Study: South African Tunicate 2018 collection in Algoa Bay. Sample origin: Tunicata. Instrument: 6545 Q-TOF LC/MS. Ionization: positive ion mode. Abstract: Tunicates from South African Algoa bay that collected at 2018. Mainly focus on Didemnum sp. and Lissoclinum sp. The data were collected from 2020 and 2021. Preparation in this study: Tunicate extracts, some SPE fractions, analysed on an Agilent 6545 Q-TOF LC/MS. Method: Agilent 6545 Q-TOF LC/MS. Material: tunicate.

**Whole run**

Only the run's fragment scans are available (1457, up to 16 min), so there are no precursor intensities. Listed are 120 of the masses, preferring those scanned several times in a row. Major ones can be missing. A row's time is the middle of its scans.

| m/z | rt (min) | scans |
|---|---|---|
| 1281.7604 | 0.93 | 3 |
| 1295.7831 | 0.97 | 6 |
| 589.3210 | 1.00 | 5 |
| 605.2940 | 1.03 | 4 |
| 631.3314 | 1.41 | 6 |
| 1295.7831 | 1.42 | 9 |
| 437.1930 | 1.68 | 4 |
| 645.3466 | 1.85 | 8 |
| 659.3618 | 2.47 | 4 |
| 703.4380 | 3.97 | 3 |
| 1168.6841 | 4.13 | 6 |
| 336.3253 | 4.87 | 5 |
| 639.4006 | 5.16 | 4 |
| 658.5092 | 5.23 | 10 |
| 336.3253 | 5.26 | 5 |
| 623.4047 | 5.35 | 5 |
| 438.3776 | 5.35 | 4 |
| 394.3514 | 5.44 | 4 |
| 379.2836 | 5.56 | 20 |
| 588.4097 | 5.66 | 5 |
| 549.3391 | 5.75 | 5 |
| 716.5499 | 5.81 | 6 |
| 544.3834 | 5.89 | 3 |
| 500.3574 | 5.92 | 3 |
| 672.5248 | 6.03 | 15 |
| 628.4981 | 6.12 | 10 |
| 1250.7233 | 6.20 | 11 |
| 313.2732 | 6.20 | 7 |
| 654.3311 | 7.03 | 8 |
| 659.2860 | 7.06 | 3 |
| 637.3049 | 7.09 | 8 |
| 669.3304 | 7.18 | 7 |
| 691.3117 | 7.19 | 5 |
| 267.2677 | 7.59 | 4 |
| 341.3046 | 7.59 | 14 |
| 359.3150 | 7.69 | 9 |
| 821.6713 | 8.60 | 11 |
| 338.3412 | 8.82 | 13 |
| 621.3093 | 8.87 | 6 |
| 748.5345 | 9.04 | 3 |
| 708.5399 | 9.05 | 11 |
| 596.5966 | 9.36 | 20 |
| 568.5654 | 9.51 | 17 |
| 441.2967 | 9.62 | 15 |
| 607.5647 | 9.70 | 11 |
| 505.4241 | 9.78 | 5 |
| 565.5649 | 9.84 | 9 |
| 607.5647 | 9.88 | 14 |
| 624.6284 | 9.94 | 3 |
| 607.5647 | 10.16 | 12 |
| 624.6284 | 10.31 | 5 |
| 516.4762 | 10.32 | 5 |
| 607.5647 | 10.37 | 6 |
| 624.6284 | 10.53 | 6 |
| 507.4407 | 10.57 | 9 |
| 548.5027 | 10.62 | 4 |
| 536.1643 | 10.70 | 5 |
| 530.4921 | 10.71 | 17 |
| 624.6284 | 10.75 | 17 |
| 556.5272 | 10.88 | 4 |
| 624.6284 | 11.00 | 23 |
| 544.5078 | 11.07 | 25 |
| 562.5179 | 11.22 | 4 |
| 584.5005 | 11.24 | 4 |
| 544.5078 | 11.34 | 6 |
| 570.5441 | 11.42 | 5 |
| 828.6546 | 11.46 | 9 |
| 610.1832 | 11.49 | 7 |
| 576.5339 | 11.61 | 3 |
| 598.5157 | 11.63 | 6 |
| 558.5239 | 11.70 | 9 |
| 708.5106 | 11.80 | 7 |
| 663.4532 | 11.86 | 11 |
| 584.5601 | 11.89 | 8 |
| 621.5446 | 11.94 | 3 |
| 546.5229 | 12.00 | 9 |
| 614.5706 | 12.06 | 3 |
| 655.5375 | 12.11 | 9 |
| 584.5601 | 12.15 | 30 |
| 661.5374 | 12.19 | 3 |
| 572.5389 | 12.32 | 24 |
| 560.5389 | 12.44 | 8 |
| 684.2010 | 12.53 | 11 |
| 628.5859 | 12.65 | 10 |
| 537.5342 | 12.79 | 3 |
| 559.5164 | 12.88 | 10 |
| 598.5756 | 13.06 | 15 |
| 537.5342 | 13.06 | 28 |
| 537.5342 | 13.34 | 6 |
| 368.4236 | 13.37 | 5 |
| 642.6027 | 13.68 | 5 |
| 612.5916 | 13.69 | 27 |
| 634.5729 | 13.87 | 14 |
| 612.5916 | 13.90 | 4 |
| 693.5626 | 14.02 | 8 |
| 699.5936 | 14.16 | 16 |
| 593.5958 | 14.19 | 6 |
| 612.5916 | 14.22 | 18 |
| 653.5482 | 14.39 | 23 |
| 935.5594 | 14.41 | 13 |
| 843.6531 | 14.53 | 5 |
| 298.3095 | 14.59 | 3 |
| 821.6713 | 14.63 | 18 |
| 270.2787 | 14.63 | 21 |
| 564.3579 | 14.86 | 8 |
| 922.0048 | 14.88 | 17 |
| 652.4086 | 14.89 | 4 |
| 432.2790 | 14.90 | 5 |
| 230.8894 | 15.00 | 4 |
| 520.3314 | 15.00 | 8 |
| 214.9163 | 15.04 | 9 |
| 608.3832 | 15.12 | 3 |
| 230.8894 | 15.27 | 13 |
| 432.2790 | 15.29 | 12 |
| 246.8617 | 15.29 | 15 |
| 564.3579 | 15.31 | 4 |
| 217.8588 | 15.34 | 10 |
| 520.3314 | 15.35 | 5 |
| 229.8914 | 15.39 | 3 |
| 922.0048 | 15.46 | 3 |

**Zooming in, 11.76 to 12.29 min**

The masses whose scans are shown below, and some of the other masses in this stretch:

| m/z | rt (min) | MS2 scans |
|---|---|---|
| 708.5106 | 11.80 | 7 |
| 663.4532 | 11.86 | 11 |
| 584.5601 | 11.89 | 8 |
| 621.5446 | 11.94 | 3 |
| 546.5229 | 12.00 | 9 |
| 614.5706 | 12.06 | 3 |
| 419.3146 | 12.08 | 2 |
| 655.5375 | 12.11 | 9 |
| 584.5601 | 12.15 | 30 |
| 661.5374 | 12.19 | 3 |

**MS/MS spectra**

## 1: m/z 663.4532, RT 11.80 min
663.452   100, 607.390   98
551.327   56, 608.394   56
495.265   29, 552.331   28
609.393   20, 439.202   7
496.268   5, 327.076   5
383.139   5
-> The precursor loses C4H8 (butene) to 607.390. [M+H]+ of Tris(2,4-di-tert-butylphenyl)phosphate (C42H63O4P); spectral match. CC(C)(C)c1ccc(OP(=O)(Oc2ccc(C(C)(C)C)cc2C(C)(C)C)Oc2ccc(C(C)(C)C)cc2C(C)(C)C)c(C(C)(C)C)c1. Class: Organic acids and derivatives > Organic phosphoric acids and derivatives.

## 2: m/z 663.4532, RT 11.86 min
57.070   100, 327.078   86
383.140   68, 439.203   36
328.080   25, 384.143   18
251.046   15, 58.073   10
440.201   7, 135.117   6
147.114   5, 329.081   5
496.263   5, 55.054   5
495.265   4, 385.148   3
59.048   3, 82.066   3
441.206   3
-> Fragment formulas: 439.203 C26H32O4P+, 383.140 C22H24O4P+, 327.078 C18H16O4P+, 57.070 C4H9+. Ion C42H64O4P+, likely [M+H]+ of C42H63O4P; structure open. Class: Organic phosphoric acids and derivatives.
Structure candidates for C42H63O4P [M+H]+, most likely first:
Tris(2,4-di-tert-butylphenyl)phosphate, CC(C)(C)c1ccc(OP(=O)(Oc2ccc(C(C)(C)C)cc2C(C)(C)C)Oc2ccc(C(C)(C)C)cc2C(C)(C)C)c(C(C)(C)C)c1 (0.47)
tris[2-(2,4,4-trimethylpentan-2-yl)phenyl] phosphate, CC(C)(C)CC(C)(C)c1ccccc1OP(=O)(Oc1ccccc1C(C)(C)CC(C)(C)C)Oc1ccccc1C(C)(C)CC(C)(C)C (0.05)
not listed (0.48)

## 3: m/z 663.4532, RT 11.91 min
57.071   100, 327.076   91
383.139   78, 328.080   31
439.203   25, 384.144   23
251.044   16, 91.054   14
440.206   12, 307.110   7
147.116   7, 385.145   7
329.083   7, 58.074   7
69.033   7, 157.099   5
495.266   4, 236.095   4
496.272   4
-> Fragment formulas: 439.203 C26H32O4P+, 383.139 C22H24O4P+, 327.076 C18H16O4P+, 307.110 C16H20O4P+, 91.054 C7H7+, 57.071 C4H9+. Ion C42H64O4P+, likely [M+H]+ of C42H63O4P; structure open.
Structure candidates for C42H63O4P [M+H]+, most likely first:
Tris(2,4-di-tert-butylphenyl)phosphate, CC(C)(C)c1ccc(OP(=O)(Oc2ccc(C(C)(C)C)cc2C(C)(C)C)Oc2ccc(C(C)(C)C)cc2C(C)(C)C)c(C(C)(C)C)c1 (0.46)
tris[2-(2,4,4-trimethylpentan-2-yl)phenyl] phosphate, CC(C)(C)CC(C)(C)c1ccccc1OP(=O)(Oc1ccccc1C(C)(C)CC(C)(C)C)Oc1ccccc1C(C)(C)CC(C)(C)C (0.05)
not listed (0.49)

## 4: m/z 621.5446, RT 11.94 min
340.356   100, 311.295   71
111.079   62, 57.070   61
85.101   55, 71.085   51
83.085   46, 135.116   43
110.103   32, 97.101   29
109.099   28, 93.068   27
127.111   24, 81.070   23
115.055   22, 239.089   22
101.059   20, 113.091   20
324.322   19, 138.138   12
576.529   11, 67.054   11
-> Ion C39H73O5+, likely [M+H]+ of C39H72O5; structure open. Class: Glycerolipids.

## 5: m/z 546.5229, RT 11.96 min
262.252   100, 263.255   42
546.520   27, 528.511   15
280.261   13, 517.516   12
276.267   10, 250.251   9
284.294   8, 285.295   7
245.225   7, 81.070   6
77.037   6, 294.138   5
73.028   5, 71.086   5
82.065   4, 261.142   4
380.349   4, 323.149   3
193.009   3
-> Assigned ions: 528.511 C36H66NO+, 262.252 C18H32N+. Composition C36H68NO2+; not identified further. Class: Fatty Acyls.

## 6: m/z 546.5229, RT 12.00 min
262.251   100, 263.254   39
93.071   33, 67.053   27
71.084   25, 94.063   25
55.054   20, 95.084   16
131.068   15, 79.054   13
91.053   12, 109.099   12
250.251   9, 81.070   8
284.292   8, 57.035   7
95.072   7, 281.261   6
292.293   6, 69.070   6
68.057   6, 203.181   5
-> Ion formula probably C36H68NO2+. This scan alone may not settle the call.

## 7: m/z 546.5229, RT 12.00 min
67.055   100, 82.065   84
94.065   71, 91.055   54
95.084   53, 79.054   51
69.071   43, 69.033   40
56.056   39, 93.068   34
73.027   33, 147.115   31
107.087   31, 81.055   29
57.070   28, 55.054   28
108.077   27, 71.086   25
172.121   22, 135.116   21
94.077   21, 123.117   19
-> Ion C36H68NO2+, likely [M+H-H2O]+ of C36H69NO3; structure open. This scan alone may not settle the call.

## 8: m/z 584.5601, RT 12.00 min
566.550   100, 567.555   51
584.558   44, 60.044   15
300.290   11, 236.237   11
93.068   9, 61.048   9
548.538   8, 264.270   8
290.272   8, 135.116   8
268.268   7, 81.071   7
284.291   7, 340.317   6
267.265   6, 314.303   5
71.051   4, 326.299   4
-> Assigned ions: 566.550 C36H72NO3+, 300.290 C18H38NO2+, 60.044 C2H6NO+. Ion C36H74NO4+, likely [M+H]+ of C36H73NO4; structure open.

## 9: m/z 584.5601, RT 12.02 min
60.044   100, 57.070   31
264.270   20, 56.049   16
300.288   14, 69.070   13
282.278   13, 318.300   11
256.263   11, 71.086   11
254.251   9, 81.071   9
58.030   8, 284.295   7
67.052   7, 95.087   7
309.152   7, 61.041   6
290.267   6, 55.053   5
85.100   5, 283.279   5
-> Ion C36H74NO4+, likely [M+H]+ of C36H73NO4; structure open.

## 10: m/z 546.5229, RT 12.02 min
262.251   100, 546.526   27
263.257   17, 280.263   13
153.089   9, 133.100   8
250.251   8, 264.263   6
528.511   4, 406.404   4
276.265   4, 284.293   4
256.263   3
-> Assigned ions: 280.263 C18H34NO+, 262.251 C18H32N+. A weak lead: Cer 36:2;O2, C36H69NO3, [M+H-H2O]+.

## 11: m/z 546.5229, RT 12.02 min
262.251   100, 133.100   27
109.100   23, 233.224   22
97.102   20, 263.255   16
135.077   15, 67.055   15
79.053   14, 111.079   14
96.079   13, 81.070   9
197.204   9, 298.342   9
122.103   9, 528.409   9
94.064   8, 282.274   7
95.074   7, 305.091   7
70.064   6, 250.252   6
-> Fragments: 262.251 C18H32N+, 133.100 C10H13+, 97.102 C7H13+, 81.070 C6H9+, 70.064 C4H8N+, 67.055 C5H7+. Ion formula probably C36H68NO2+.

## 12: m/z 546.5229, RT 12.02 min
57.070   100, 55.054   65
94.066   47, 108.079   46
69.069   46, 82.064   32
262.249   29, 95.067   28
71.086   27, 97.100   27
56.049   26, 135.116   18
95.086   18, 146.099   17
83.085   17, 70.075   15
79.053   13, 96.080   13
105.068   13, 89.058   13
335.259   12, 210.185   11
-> A weak lead: Cer 36:2;O2, C36H69NO3, [M+H-H2O]+. This scan alone may not settle the call.

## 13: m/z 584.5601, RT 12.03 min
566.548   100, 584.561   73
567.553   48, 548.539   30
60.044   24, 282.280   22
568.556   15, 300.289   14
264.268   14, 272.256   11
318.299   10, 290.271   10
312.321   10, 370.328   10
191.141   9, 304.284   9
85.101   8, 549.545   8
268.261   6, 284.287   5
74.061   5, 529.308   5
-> Fragment formulas: 566.548 C36H72NO3+, 548.539 C36H70NO2+, 282.280 C18H36NO+, 60.044 C2H6NO+. Ion C36H74NO4+, likely [M+H]+ of C36H73NO4; structure open. Class: Sphingolipids.

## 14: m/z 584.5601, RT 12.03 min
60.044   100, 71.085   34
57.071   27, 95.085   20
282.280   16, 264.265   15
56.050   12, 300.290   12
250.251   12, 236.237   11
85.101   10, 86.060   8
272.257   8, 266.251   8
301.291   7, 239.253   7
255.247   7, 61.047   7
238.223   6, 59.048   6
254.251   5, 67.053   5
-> Peaks explained: 282.280 C18H36NO+, 95.085 C7H11+, 71.085 C5H11+, 60.044 C2H6NO+, 57.071 C4H9+, 56.050 C3H6N+. Ion C36H74NO4+, likely [M+H]+ of C36H73NO4; structure open. Class: Sphingolipids.

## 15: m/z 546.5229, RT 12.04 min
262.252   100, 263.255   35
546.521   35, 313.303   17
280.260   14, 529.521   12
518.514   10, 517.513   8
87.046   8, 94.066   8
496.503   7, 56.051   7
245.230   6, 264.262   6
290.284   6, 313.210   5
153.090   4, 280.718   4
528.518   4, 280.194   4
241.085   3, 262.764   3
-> Composition C36H68NO2+; not identified further. This scan alone may not settle the call.

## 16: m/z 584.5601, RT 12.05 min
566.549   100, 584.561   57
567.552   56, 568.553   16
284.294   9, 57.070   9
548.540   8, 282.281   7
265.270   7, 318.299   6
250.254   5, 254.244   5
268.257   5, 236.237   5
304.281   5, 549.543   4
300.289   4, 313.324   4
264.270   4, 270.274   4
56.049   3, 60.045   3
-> Peaks explained: 566.549 C36H72NO3+, 548.540 C36H70NO2+, 318.299 C18H40NO3+, 284.294 C18H38NO+, 250.254 C17H32N+, 57.070 C4H9+. Ion C36H74NO4+, likely [M+H]+ of C36H73NO4; structure open. Class: Sphingolipids.

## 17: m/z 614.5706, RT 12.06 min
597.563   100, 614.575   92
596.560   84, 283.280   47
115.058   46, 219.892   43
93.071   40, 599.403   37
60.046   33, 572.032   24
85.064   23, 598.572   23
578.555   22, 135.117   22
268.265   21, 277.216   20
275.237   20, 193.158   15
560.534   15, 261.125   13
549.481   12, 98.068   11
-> Fragments: 596.560 C37H74NO4+, 135.117 C10H15+, 85.064 C5H9O+. Ion formula probably C37H76NO5+.

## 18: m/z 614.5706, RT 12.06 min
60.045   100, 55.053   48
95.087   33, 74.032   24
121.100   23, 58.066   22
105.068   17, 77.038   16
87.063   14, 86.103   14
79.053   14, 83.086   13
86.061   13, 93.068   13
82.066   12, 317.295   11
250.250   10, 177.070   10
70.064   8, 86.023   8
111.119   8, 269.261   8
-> Assigned product ions: 83.086 C6H11+, 77.038 C6H5+, 55.053 C4H7+. Ion formula probably C37H76NO5+.

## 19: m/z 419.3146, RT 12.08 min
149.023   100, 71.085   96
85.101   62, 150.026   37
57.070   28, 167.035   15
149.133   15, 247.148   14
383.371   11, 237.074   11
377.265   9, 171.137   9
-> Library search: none. No formula scored well. Fragments with one fitting formula: 85.101 C6H13+, 71.085 C5H11+, 57.070 C4H9+.

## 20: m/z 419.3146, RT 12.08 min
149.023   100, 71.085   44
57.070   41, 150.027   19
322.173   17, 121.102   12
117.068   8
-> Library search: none. Ranked ion formulas (unconfirmed): C26H43O4+, score 0.71. The first would be C26H42O4 as [M+H]+. If C26H43O4+: assigned product ions: 149.023 C8H5O3+, 71.085 C5H11+.

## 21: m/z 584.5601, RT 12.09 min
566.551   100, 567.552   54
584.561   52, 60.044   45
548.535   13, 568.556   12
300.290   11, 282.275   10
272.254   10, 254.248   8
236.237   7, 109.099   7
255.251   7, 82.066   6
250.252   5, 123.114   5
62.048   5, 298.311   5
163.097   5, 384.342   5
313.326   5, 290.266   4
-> Peaks explained: 566.551 C36H72NO3+, 300.290 C18H38NO2+, 60.044 C2H6NO+. Ion C36H74NO4+, likely [M+H]+ of C36H73NO4; structure open.

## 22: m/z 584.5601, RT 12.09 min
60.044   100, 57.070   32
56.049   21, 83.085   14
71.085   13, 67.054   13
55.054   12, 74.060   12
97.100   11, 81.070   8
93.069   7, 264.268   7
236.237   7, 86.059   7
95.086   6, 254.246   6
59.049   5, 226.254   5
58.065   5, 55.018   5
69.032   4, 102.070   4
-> Fragments: 83.085 C6H11+, 71.085 C5H11+, 67.054 C5H7+, 60.044 C2H6NO+, 57.070 C4H9+, 56.049 C3H6N+. Ion C36H74NO4+, likely [M+H]+ of C36H73NO4; structure open. Class: Sphingolipids.

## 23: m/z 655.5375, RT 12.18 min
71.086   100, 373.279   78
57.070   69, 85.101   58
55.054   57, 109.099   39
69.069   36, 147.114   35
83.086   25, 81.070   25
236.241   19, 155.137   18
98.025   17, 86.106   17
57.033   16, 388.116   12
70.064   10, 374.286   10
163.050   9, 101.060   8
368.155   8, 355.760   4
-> Composition C39H72N2NaO4+; not identified further. Another ion of the same compound would help confirm this.

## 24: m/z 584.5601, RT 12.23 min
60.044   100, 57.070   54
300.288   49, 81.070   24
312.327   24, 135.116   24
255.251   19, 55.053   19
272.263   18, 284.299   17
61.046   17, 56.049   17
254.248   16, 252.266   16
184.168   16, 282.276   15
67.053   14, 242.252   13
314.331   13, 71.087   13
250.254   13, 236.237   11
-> Peaks explained: 312.327 C20H42NO+, 300.288 C18H38NO2+, 81.070 C6H9+, 60.044 C2H6NO+, 57.070 C4H9+, 55.053 C4H7+. A weak lead: Cer 36:0;O3, C36H73NO4, [M+H]+.

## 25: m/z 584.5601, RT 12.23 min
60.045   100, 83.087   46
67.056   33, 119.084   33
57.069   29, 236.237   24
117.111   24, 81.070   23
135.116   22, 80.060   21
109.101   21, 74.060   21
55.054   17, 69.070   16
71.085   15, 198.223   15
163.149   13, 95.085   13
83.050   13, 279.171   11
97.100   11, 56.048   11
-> Fragments: 236.237 C16H30N+, 81.070 C6H9+, 57.069 C4H9+. Ion formula probably C36H74NO4+.

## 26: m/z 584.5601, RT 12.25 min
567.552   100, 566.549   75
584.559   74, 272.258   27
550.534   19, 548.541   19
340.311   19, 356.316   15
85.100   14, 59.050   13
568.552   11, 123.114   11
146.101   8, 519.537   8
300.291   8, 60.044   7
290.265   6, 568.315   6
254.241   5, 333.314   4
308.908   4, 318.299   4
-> Peaks explained: 566.549 C36H72NO3+, 548.541 C36H70NO2+, 272.258 C16H34NO2+. Ion C36H74NO4+, likely [M+H]+ of C36H73NO4; structure open.

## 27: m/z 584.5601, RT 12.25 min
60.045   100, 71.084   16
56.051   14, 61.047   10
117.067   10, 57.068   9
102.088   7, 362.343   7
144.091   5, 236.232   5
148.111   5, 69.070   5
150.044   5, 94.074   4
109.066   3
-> Ion C36H74NO4+, likely [M+H]+ of C36H73NO4; structure open.

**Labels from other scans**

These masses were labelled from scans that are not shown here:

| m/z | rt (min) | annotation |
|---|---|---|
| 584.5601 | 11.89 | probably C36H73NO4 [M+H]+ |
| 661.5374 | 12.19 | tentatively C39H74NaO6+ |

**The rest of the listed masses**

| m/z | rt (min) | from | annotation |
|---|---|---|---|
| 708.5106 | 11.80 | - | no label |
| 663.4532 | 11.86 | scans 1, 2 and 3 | putatively Tris(2,4-di-tert-butylphenyl)phosphate, C42H63O4P [M+H]+, usually a lab contaminant |
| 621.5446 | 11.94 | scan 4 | probably C39H72O5 [M+H]+ |
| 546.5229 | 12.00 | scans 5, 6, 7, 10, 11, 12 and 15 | tentatively Cer 36:2;O2, C36H69NO3 [M+H-H2O]+ |
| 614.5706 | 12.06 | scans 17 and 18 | tentatively C37H76NO5+ |
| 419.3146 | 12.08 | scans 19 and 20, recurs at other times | no label (perhaps background, or a peak's tail) |
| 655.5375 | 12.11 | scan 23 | probably C39H72N2NaO4+ |
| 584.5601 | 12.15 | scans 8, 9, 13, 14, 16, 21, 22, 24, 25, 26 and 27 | tentatively Cer 36:0;O3, C36H73NO4 [M+H]+ |